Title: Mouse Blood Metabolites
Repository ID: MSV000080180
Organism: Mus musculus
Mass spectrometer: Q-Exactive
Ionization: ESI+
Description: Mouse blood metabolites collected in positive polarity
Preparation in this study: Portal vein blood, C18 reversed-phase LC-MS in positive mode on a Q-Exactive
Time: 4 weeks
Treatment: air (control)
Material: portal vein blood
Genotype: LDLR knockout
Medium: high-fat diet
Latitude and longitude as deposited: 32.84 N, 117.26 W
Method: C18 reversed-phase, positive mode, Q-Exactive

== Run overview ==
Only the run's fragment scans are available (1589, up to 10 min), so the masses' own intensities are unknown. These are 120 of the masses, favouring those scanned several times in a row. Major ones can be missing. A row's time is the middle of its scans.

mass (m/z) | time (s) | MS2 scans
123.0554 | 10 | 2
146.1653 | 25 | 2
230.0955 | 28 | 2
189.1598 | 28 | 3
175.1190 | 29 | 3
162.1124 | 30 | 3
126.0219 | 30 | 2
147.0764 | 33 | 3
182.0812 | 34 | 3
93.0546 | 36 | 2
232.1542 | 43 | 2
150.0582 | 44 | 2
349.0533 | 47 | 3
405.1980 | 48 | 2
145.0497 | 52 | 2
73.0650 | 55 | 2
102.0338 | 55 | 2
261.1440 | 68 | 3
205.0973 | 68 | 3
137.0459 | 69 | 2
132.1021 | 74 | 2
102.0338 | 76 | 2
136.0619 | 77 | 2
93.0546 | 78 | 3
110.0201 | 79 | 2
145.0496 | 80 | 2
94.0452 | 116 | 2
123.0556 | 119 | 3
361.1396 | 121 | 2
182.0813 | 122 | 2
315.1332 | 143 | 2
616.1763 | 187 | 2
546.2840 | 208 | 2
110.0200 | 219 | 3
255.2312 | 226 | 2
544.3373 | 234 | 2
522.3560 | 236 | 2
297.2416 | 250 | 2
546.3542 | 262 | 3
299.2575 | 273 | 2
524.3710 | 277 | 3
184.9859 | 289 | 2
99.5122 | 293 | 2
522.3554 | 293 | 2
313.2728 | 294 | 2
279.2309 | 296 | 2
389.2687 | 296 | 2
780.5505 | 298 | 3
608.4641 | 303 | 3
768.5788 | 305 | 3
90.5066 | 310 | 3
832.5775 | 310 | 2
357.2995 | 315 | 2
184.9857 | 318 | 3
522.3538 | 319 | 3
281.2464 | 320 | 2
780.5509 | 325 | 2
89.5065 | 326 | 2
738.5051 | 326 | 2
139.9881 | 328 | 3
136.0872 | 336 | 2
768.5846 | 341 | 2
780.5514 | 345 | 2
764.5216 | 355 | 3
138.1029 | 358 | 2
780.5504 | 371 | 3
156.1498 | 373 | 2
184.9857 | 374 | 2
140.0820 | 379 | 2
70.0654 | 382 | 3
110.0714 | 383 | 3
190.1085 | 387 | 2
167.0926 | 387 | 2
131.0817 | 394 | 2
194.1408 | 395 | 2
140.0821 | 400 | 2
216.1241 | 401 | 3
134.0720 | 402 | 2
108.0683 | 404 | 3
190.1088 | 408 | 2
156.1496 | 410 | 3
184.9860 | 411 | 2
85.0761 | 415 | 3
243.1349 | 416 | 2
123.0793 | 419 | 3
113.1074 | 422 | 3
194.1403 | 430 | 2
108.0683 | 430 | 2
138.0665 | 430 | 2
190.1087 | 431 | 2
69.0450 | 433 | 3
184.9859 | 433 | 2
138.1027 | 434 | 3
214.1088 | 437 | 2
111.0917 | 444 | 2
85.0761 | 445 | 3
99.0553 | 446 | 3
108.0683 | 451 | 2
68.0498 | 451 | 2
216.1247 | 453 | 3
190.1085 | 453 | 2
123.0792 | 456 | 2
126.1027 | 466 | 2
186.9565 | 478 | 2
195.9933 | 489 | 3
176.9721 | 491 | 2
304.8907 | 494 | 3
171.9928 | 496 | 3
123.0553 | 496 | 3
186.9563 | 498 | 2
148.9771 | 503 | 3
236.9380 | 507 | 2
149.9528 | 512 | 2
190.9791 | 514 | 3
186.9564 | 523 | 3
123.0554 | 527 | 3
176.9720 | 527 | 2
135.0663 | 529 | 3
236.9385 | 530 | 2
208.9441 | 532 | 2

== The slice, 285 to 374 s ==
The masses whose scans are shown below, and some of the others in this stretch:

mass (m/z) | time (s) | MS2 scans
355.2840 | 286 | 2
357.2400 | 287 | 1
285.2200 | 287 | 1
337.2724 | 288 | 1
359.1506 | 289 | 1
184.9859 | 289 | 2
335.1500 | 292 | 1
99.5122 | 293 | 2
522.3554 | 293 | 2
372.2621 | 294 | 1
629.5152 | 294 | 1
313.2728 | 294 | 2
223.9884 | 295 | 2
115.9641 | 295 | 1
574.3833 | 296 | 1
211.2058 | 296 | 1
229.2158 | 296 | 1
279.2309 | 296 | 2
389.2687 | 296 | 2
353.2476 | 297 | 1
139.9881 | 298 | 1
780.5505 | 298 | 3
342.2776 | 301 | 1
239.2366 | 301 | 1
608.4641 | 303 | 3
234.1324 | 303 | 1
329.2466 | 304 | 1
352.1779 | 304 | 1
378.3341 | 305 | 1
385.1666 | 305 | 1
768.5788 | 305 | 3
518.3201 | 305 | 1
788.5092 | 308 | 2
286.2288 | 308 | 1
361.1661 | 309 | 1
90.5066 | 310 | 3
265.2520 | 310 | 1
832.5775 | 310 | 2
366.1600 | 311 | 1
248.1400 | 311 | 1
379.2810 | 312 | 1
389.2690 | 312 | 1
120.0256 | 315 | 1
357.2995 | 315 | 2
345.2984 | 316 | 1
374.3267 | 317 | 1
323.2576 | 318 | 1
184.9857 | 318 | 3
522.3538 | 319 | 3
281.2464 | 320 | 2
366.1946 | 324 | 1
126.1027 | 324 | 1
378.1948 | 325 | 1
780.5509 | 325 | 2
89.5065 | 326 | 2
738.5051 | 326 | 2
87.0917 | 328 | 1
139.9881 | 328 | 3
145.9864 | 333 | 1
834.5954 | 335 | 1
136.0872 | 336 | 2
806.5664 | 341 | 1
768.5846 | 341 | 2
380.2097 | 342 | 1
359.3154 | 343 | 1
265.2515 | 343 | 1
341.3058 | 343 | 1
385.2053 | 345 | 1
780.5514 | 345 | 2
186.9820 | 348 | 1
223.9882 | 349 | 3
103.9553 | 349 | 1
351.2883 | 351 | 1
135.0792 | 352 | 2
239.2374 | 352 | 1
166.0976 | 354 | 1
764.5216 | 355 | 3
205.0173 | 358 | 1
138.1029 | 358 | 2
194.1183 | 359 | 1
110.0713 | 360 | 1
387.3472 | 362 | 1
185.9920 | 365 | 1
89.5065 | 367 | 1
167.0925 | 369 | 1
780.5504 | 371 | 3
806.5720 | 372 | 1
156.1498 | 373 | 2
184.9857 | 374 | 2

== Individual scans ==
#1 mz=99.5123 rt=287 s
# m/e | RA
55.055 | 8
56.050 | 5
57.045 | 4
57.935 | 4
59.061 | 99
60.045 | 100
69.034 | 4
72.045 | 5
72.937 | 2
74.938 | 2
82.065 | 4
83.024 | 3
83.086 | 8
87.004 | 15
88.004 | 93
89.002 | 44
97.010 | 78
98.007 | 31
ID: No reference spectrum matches. Formula: undetermined.

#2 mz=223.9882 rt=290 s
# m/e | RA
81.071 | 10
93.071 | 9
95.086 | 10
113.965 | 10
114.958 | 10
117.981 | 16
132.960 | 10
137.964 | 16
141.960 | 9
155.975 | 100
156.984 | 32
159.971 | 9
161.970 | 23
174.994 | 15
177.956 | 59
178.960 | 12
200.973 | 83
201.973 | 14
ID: Likely inorganic or metal-containing ion.

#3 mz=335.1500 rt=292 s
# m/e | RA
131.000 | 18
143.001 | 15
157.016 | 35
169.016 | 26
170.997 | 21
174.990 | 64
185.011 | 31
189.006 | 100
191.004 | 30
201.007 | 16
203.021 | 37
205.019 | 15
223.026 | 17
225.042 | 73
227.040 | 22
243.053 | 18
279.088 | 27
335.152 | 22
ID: Probably not a sample metabolite as such: nickel adduct ion, NiC16H27N3O+.

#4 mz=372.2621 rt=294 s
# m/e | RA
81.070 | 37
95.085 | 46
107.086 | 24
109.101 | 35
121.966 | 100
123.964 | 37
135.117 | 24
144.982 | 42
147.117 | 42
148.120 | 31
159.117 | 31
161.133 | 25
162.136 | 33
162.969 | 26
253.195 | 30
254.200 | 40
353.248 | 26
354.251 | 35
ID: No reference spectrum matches. Formula: undetermined. Neutral losses: H2O to 354.251. Low-mass fragments fit 161.133 C12H17+, 159.117 C12H15+, 147.117 C11H15+, 135.117 C10H15+, 109.101 C8H13+, 107.086 C8H11+, 95.085 C7H11+, 81.070 C6H9+.

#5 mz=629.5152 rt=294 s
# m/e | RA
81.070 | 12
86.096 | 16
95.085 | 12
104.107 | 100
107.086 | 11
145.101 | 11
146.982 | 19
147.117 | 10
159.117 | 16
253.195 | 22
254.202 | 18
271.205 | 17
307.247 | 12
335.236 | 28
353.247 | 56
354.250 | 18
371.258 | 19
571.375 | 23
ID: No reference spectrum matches. Formula: undetermined. Low-mass fragments fit 159.117 C12H15+, 147.117 C11H15+, 145.101 C11H13+, 107.086 C8H11+, 104.107 C5H14NO+, 95.085 C7H11+, 86.096 C5H12N+, 81.070 C6H9+. Commonly read as 104.107 (choline), though other structures fit.

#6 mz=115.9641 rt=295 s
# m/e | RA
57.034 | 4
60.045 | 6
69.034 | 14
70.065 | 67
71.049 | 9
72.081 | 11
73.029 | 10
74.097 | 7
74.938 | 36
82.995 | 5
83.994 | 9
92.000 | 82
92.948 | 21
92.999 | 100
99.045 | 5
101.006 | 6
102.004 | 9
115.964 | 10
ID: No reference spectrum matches. Formula: undetermined.

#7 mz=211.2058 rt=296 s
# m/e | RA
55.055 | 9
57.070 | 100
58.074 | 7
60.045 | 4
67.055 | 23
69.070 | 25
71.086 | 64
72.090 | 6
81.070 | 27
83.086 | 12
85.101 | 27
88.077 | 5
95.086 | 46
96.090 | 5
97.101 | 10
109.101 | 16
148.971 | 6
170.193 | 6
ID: [M+H-H2O]+ of C14H28O2; a weak lead is Myristic acid, CCCCCCCCCCCCCC(=O)O or something close to it. Class: Fatty Acyls.
Annotated peaks: 55.055 C4H7+ (C10H20O lost); 57.070 C4H9+ (C10H18O lost); 67.055 C5H7+ (C9H20O lost); 69.070 C5H9+ (C9H18O lost); 71.086 C5H11+ (C9H16O lost); 81.070 C6H9+ (C8H18O lost); 83.086 C6H11+ (C8H16O lost); 85.101 C6H13+ (C8H14O lost); 95.086 C7H11+ (C7H16O lost); 97.101 C7H13+ (C7H14O lost); 109.101 C8H13+ (C6H14O lost)

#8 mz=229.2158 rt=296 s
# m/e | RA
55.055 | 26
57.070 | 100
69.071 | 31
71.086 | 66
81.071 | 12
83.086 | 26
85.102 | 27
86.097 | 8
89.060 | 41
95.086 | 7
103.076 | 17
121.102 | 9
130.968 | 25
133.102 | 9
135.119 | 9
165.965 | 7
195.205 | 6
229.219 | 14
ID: [M+H]+ of C14H28O2; a weak lead is Myristic acid, CCCCCCCCCCCCCC(=O)O or something close to it.
Annotated peaks: 55.055 C4H7+ (C10H22O2 lost); 57.070 C4H9+ (C10H20O2 lost); 69.071 C5H9+ (C9H20O2 lost); 71.086 C5H11+ (C9H18O2 lost); 81.071 C6H9+; 83.086 C6H11+ (C8H18O2 lost); 85.102 C6H13+ (C8H16O2 lost); 95.086 C7H11+; 103.076 C5H11O2+ (C9H18 lost)
Ranked candidates for C14H28O2 [M+H]+: Myristic acid, CCCCCCCCCCCCCC(=O)O: 29%; something else: 71%

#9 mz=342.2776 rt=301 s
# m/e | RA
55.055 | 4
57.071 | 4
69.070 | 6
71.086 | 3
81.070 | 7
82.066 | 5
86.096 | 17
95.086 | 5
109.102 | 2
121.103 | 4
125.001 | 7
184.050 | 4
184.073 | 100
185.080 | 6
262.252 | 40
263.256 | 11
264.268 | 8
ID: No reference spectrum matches. Formula: undetermined. Low-mass fragments fit 86.096 C5H12N+, 81.070 C6H9+, 69.070 C5H9+.

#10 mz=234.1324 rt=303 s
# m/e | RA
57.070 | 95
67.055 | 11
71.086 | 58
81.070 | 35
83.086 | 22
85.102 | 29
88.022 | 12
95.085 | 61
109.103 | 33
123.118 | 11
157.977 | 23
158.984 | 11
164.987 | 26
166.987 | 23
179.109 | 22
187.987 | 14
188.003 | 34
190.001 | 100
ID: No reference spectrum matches. Formula: undetermined. Low-mass fragments fit 123.118 C9H15+, 95.085 C7H11+, 83.086 C6H11+, 81.070 C6H9+, 71.086 C5H11+, 67.055 C5H7+, 57.070 C4H9+.

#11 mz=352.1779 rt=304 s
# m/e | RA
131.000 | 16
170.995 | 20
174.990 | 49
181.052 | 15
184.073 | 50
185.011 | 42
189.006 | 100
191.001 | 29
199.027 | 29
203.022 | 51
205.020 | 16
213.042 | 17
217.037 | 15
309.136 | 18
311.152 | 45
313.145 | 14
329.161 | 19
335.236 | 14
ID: Likely metal adduct ion.

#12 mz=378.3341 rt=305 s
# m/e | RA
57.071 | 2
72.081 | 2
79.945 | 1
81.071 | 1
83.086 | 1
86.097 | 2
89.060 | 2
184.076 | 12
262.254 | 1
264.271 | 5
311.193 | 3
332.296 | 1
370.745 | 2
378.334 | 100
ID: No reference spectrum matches. Formula: undetermined. Low-mass fragments fit 89.060 C4H9O2+, 86.097 C5H12N+, 83.086 C6H11+, 81.071 C6H9+, 72.081 C4H10N+, 57.071 C4H9+. Commonly read as 86.097 (leucine or isoleucine immonium), though other structures fit.

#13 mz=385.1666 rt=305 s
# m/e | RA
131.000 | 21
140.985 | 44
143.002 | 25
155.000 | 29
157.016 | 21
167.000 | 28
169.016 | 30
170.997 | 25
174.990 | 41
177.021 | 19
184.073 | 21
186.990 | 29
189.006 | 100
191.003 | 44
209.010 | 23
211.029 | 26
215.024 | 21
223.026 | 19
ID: Probably not a sample metabolite as such: nickel adduct ion, NiC14H35N2O4S+.

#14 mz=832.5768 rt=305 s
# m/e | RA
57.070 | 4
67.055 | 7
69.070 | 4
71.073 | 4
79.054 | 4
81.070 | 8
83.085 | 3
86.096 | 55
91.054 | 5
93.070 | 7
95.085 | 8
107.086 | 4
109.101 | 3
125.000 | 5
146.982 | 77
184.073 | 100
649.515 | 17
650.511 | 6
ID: Best ion formula, uncertain: C46H84NNaO8P+. Class: Glycerophospholipids.
Annotated peaks: 67.055 C5H7+; 69.070 C5H9+; 79.054 C6H7+; 81.070 C6H9+; 86.096 C5H12N+; 91.054 C7H7+; 93.070 C7H9+; 95.085 C7H11+; 146.982 C2H5NaO4P+

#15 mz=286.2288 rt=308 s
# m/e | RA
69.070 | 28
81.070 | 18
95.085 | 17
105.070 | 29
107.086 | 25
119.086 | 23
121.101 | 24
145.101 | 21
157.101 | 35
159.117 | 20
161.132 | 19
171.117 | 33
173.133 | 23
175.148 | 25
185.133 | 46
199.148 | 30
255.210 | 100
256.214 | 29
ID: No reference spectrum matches. Formula: undetermined. Low-mass fragments fit 173.133 C13H17+, 171.117 C13H15+, 161.132 C12H17+, 159.117 C12H15+, 157.101 C12H13+, 145.101 C11H13+, 121.101 C9H13+, 119.086 C9H11+, 107.086 C8H11+, 105.070 C8H9+, 95.085 C7H11+, 81.070 C6H9+, 69.070 C5H9+.

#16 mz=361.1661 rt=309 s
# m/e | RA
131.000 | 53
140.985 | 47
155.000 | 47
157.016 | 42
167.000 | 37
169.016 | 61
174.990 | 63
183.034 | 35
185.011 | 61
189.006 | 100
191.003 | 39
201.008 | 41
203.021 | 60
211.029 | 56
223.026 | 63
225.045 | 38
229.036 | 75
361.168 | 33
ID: Likely metal adduct ion.

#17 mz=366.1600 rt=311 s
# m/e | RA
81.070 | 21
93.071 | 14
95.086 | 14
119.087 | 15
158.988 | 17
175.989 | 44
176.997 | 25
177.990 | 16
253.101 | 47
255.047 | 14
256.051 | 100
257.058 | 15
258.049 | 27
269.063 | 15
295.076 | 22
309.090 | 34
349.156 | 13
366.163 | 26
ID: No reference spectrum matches. Formula: undetermined. Low-mass fragments fit 95.086 C7H11+, 93.071 C7H9+, 81.070 C6H9+.

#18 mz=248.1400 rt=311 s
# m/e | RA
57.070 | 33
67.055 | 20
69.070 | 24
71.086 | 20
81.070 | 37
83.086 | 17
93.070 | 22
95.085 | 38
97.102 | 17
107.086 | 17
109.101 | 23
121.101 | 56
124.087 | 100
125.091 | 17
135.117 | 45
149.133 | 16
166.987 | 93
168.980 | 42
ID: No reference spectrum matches. Formula: undetermined. Low-mass fragments fit 149.133 C11H17+, 135.117 C10H15+, 121.101 C9H13+, 109.101 C8H13+, 107.086 C8H11+, 97.102 C7H13+, 95.085 C7H11+, 93.070 C7H9+, 83.086 C6H11+, 81.070 C6H9+, 71.086 C5H11+, 69.070 C5H9+, 67.055 C5H7+, 57.070 C4H9+.

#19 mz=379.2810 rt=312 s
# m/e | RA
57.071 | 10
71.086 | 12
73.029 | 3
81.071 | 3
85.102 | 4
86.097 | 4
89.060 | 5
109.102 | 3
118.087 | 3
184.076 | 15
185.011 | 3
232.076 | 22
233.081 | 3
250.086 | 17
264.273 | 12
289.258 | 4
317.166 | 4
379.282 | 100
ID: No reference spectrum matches. Formula: undetermined. Low-mass fragments fit 118.087 C5H12NO2+, 109.102 C8H13+, 89.060 C4H9O2+, 86.097 C5H12N+, 85.102 C6H13+, 81.071 C6H9+, 73.029 C3H5O2+, 71.086 C5H11+, 57.071 C4H9+. Commonly read as 89.060 (polyethylene glycol unit), though other structures fit.

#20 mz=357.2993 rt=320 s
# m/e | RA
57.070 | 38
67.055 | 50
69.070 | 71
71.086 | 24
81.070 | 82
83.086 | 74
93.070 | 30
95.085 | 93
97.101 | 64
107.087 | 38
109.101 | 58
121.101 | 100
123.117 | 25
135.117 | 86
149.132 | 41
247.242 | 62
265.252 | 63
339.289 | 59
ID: Tentatively the lipid MG 18:1 (C21H40O4, [M+H]+).
Annotated peaks: 57.070 C4H9+; 67.055 C5H7+; 69.070 C5H9+; 71.086 C5H11+; 81.070 C6H9+; 83.086 C6H11+; 93.070 C7H9+; 95.085 C7H11+; 97.101 C7H13+; 109.101 C8H13+; 121.101 C9H13+; 123.117 C9H15+; 135.117 C10H15+; 149.132 C11H17+; 247.242 C18H31+; 265.252 C18H33O+ (C3H8O3 lost); 339.289 C21H39O3+ (H2O lost)

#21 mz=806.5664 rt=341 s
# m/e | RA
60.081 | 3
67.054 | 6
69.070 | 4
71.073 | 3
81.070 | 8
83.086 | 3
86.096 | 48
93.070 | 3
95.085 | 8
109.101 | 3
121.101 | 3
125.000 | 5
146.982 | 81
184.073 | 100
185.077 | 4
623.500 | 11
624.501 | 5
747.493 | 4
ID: Best ion formula, uncertain: C44H82NNaO8P+. Class: Glycerophospholipids.
Annotated peaks: 67.054 C5H7+; 69.070 C5H9+; 81.070 C6H9+; 86.096 C5H12N+; 95.085 C7H11+; 146.982 C2H5NaO4P+

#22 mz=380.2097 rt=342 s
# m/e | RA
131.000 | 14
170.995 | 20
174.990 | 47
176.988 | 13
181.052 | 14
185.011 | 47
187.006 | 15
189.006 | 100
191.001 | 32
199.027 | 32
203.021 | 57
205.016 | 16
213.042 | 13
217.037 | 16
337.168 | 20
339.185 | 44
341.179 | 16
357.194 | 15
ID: Likely metal adduct ion. This scan alone may not settle the call.

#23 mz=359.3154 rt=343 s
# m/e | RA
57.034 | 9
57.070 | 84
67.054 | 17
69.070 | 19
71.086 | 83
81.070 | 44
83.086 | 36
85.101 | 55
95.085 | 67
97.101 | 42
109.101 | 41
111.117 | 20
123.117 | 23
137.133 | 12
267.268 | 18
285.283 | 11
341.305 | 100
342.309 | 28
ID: [M+H]+ of MG 18:0, C21H42O4; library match, given at the level the spectrum supports.
Annotated peaks: 57.034 C3H5O+; 57.070 C4H9+; 67.054 C5H7+; 69.070 C5H9+; 71.086 C5H11+; 81.070 C6H9+; 83.086 C6H11+; 85.101 C6H13+; 95.085 C7H11+; 97.101 C7H13+; 109.101 C8H13+; 111.117 C8H15+; 123.117 C9H15+; 137.133 C10H17+; 267.268 C18H35O+ (C3H8O3 lost); 341.305 C21H41O3+ (H2O lost)

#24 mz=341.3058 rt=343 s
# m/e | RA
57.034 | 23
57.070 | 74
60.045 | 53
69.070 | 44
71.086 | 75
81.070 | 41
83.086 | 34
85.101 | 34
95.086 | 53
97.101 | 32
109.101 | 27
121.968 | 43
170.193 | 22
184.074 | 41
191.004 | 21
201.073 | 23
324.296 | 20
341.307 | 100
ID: Elutes with scan 23, and together they fit one molecule, C21H42O4, as [M+H]+ there and [M+H-H2O]+ here. Going by this scan only: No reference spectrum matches. Formula: undetermined. Low-mass fragments fit 109.101 C8H13+, 97.101 C7H13+, 95.086 C7H11+, 85.101 C6H13+, 83.086 C6H11+, 81.070 C6H9+, 71.086 C5H11+, 69.070 C5H9+, 60.045 C2H6NO+, 57.070 C4H9+, 57.034 C3H5O+.

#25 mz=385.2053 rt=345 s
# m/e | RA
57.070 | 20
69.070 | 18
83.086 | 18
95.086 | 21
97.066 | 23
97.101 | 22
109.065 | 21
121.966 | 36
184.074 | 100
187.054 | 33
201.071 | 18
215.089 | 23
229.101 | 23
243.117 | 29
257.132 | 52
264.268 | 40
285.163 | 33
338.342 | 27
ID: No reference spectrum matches. Formula: undetermined. Low-mass fragments fit 97.101 C7H13+, 97.066 C6H9O+, 95.086 C7H11+, 83.086 C6H11+, 69.070 C5H9+, 57.070 C4H9+.

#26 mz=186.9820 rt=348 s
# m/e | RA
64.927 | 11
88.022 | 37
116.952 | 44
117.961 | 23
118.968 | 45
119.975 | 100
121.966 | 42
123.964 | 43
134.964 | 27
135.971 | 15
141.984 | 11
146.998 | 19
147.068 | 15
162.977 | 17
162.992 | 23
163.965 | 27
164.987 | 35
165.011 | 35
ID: Likely inorganic or metal-containing ion.

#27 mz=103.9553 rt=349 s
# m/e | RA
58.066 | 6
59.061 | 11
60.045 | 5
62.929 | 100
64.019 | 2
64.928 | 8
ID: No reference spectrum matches. Formula: undetermined.

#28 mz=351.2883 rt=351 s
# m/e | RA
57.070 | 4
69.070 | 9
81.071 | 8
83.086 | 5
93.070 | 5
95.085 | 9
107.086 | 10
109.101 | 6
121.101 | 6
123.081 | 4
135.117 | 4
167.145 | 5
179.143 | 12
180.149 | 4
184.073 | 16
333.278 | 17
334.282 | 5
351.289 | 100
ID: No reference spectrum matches. Formula: undetermined. Neutral losses: H2O to 333.278. Low-mass fragments fit 135.117 C10H15+, 121.101 C9H13+, 109.101 C8H13+, 107.086 C8H11+, 95.085 C7H11+, 93.070 C7H9+, 83.086 C6H11+, 81.071 C6H9+, 69.070 C5H9+, 57.070 C4H9+.

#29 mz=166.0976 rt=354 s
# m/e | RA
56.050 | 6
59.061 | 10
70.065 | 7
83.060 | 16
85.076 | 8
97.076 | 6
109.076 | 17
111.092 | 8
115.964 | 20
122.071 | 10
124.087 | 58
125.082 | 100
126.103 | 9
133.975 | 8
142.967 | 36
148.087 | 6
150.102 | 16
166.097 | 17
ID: Ion C8H12N3O+, likely [M+H]+ of C8H11N3O; structure open.

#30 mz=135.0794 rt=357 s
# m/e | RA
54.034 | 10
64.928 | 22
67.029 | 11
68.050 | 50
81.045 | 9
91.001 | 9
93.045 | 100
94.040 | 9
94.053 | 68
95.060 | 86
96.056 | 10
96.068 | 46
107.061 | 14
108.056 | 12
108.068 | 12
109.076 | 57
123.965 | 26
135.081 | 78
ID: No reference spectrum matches. Formula: undetermined. Neutral losses: HCN to 108.068. Low-mass fragments fit 107.061 C6H7N2+, 95.060 C5H7N2+, 93.045 C5H5N2+, 81.045 C4H5N2+, 68.050 C4H6N+, 67.029 C3H3N2+.

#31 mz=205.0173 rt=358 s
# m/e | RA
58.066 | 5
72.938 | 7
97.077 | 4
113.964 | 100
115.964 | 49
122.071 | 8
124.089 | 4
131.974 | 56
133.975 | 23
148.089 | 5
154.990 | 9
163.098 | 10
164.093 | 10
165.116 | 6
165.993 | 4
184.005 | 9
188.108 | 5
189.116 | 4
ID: Probably not a sample metabolite as such: iron adduct ion, FeC7H9N4+.

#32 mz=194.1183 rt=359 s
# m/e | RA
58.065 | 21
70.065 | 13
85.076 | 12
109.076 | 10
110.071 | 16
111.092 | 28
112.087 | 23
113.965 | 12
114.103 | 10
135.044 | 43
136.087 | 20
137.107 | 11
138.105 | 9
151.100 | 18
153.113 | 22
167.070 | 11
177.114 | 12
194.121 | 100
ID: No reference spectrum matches. Formula: undetermined. Neutral losses: C3H9N to 135.044. Low-mass fragments fit 85.076 C4H9N2+, 70.065 C4H8N+, 58.065 C3H8N+. Commonly read as 70.065 (proline immonium), though other structures fit.

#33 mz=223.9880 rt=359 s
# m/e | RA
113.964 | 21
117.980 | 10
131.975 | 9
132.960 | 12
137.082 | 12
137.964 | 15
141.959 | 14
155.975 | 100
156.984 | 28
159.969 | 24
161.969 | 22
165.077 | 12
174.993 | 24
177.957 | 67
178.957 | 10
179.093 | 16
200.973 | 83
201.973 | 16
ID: Likely inorganic or metal-containing ion.

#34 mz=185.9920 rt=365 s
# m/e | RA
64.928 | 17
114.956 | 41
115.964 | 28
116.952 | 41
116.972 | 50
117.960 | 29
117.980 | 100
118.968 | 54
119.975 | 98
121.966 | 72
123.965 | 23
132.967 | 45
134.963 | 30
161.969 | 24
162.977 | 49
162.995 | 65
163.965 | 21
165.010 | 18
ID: Likely inorganic or metal-containing ion.

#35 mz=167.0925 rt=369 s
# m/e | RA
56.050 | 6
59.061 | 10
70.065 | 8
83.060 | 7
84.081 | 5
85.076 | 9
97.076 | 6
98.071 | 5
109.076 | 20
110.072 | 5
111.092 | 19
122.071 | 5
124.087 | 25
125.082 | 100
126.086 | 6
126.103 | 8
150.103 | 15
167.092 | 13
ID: Ion C7H11N4O+, likely [M+H]+ of C7H10N4O; structure open. Class: Organonitrogen compounds.
Annotated peaks: 56.050 C3H6N+ (C4H5N3O lost); 59.061 C2H7N2+ (C5H4N2O lost); 70.065 C4H8N+ (C3H3N3O lost); 83.060 C4H7N2+ (C3H4N2O lost); 84.081 C5H10N+ (C2HN3O lost); 85.076 C4H9N2+ (C3H2N2O lost); 97.076 C5H9N2+ (C2H2N2O lost); 98.071 C4H8N3+ (C3H3NO lost); 109.076 C6H9N2+ (CH2N2O lost); 110.072 C5H8N3+ (C2H3NO lost); 111.092 C6H11N2+ (CN2O lost); 122.071 C6H8N3+ (CH3NO lost); 124.087 C6H10N3+ (HNCO lost); 125.082 C5H9N4+ (C2H2O lost); 167.092 C7H11N4O+ (precursor)
Ranked candidates for C7H10N4O [M+H]+: CC(=O)Nc1nc(C)nc(C)n1 (in silico): 9%; CC(=O)Nc1nnc(C)c(C)n1 (in silico): 5%; N-(4-amino-2-methylpyrimidin-5-yl)acetamide, CC(=O)Nc1cnc(C)nc1N: 4%; something else: 82%

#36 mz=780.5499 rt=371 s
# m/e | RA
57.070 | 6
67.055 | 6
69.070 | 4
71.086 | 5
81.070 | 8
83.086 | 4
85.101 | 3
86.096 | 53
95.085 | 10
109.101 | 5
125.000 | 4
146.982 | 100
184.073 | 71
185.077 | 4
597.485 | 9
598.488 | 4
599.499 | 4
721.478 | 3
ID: Best ion formula, uncertain: C44H79NO8P+.
Annotated peaks: 57.070 C4H9+; 67.055 C5H7+; 71.086 C5H11+; 81.070 C6H9+; 83.086 C6H11+; 86.096 C5H12N+; 95.085 C7H11+; 109.101 C8H13+; 184.073 C5H15NO4P+

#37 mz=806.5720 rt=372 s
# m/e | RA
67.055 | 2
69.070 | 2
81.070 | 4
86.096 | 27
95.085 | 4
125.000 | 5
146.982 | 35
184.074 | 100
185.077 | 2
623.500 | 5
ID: Best ion formula, uncertain: C44H82NNaO8P+. Class: Glycerophospholipids.
Annotated peaks: 86.096 C5H12N+; 146.982 C2H5NaO4P+

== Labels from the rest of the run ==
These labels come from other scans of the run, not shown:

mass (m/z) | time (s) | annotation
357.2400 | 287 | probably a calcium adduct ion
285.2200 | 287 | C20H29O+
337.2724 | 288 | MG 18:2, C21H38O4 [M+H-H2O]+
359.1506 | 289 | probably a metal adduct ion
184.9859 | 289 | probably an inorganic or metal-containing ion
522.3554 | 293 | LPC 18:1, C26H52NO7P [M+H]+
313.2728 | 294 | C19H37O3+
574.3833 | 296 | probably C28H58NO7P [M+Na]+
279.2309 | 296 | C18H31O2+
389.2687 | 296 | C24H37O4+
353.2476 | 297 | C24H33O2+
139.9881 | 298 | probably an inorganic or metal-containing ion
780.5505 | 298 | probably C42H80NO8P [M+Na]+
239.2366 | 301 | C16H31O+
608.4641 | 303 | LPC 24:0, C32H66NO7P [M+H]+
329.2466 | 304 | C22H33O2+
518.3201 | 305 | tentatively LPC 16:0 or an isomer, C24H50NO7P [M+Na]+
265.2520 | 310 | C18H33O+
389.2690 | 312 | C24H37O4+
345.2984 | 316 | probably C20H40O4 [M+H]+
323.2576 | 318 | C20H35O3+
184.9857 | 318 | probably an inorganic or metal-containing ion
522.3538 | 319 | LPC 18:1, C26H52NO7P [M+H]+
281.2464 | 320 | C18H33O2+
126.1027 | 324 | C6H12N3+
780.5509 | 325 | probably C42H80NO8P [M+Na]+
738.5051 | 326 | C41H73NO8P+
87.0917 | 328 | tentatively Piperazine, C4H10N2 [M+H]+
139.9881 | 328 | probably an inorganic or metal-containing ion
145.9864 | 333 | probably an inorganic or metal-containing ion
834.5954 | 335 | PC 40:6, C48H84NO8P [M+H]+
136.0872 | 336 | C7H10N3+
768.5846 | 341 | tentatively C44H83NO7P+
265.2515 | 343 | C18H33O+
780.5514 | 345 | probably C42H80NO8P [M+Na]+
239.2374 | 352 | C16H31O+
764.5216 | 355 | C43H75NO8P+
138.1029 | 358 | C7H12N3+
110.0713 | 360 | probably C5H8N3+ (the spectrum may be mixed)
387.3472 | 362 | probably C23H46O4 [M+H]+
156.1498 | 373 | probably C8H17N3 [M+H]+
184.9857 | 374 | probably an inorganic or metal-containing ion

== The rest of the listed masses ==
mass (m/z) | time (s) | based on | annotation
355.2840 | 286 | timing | probably [M+H]+ of the molecule that gives 337.2724 (MG 18:2)
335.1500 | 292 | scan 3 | probably a nickel adduct ion
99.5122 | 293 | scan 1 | unlabelled
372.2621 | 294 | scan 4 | unlabelled
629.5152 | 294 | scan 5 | unlabelled
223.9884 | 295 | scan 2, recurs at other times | probably an inorganic or metal-containing ion (perhaps background, or a peak's tail)
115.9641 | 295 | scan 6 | unlabelled
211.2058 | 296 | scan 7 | tentatively Myristic acid or an isomer, C14H28O2 [M+H-H2O]+
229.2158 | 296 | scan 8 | tentatively Myristic acid or an isomer, C14H28O2 [M+H]+
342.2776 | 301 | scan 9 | unlabelled
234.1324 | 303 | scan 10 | unlabelled
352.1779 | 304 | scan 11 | probably a metal adduct ion
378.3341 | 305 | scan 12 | unlabelled
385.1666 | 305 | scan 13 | probably a nickel adduct ion
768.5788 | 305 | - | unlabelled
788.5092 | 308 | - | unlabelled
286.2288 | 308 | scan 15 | unlabelled
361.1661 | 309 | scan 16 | probably a metal adduct ion
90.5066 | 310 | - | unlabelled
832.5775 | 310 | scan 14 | tentatively C46H84NNaO8P+
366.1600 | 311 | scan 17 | unlabelled
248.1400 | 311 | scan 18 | unlabelled
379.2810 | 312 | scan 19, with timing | probably [M+Na]+ of the molecule that gives 357.2995 (tentatively MG 18:1)
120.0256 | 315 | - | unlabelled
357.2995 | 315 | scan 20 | tentatively MG 18:1, C21H40O4 [M+H]+
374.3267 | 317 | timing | probably [M+NH4]+ of the molecule that gives 357.2995 (tentatively MG 18:1)
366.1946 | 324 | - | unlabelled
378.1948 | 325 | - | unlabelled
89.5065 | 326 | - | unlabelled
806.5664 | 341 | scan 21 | tentatively C44H82NNaO8P+
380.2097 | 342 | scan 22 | probably a metal adduct ion
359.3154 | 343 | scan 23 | putatively MG 18:0, C21H42O4 [M+H]+
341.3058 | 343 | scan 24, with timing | probably [M+H-H2O]+ of the molecule that gives 359.3154 (putatively MG 18:0)
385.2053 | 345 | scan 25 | unlabelled
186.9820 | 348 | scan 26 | probably an inorganic or metal-containing ion
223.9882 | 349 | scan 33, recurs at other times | probably an inorganic or metal-containing ion (perhaps background, or a peak's tail)
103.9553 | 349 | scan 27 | unlabelled
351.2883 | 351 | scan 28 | unlabelled
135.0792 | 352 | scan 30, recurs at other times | unlabelled (perhaps background, or a peak's tail)
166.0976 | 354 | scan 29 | probably C8H11N3O [M+H]+
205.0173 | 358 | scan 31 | probably an iron adduct ion
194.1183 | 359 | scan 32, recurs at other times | unlabelled (perhaps background, or a peak's tail)
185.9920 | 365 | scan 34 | probably an inorganic or metal-containing ion
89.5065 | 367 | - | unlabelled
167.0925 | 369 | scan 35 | probably C7H10N4O [M+H]+
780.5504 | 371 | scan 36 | tentatively C44H79NO8P+
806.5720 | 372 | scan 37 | tentatively C44H82NNaO8P+

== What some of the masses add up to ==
- At 288 s, 2 masses probably come from one molecule, MG 18:2 (C21H38O4): 337.2724 [M+H-H2O]+ and 355.2840 [M+H]+.
- At 315 s, 3 masses probably come from one molecule, tentatively MG 18:1 (C21H40O4): 357.2995 [M+H]+, 379.2810 [M+Na]+ and 374.3267 [M+NH4]+.
- At 343 s, 2 masses probably come from one molecule, putatively MG 18:0 (C21H42O4): 359.3154 [M+H]+ and 341.3058 [M+H-H2O]+.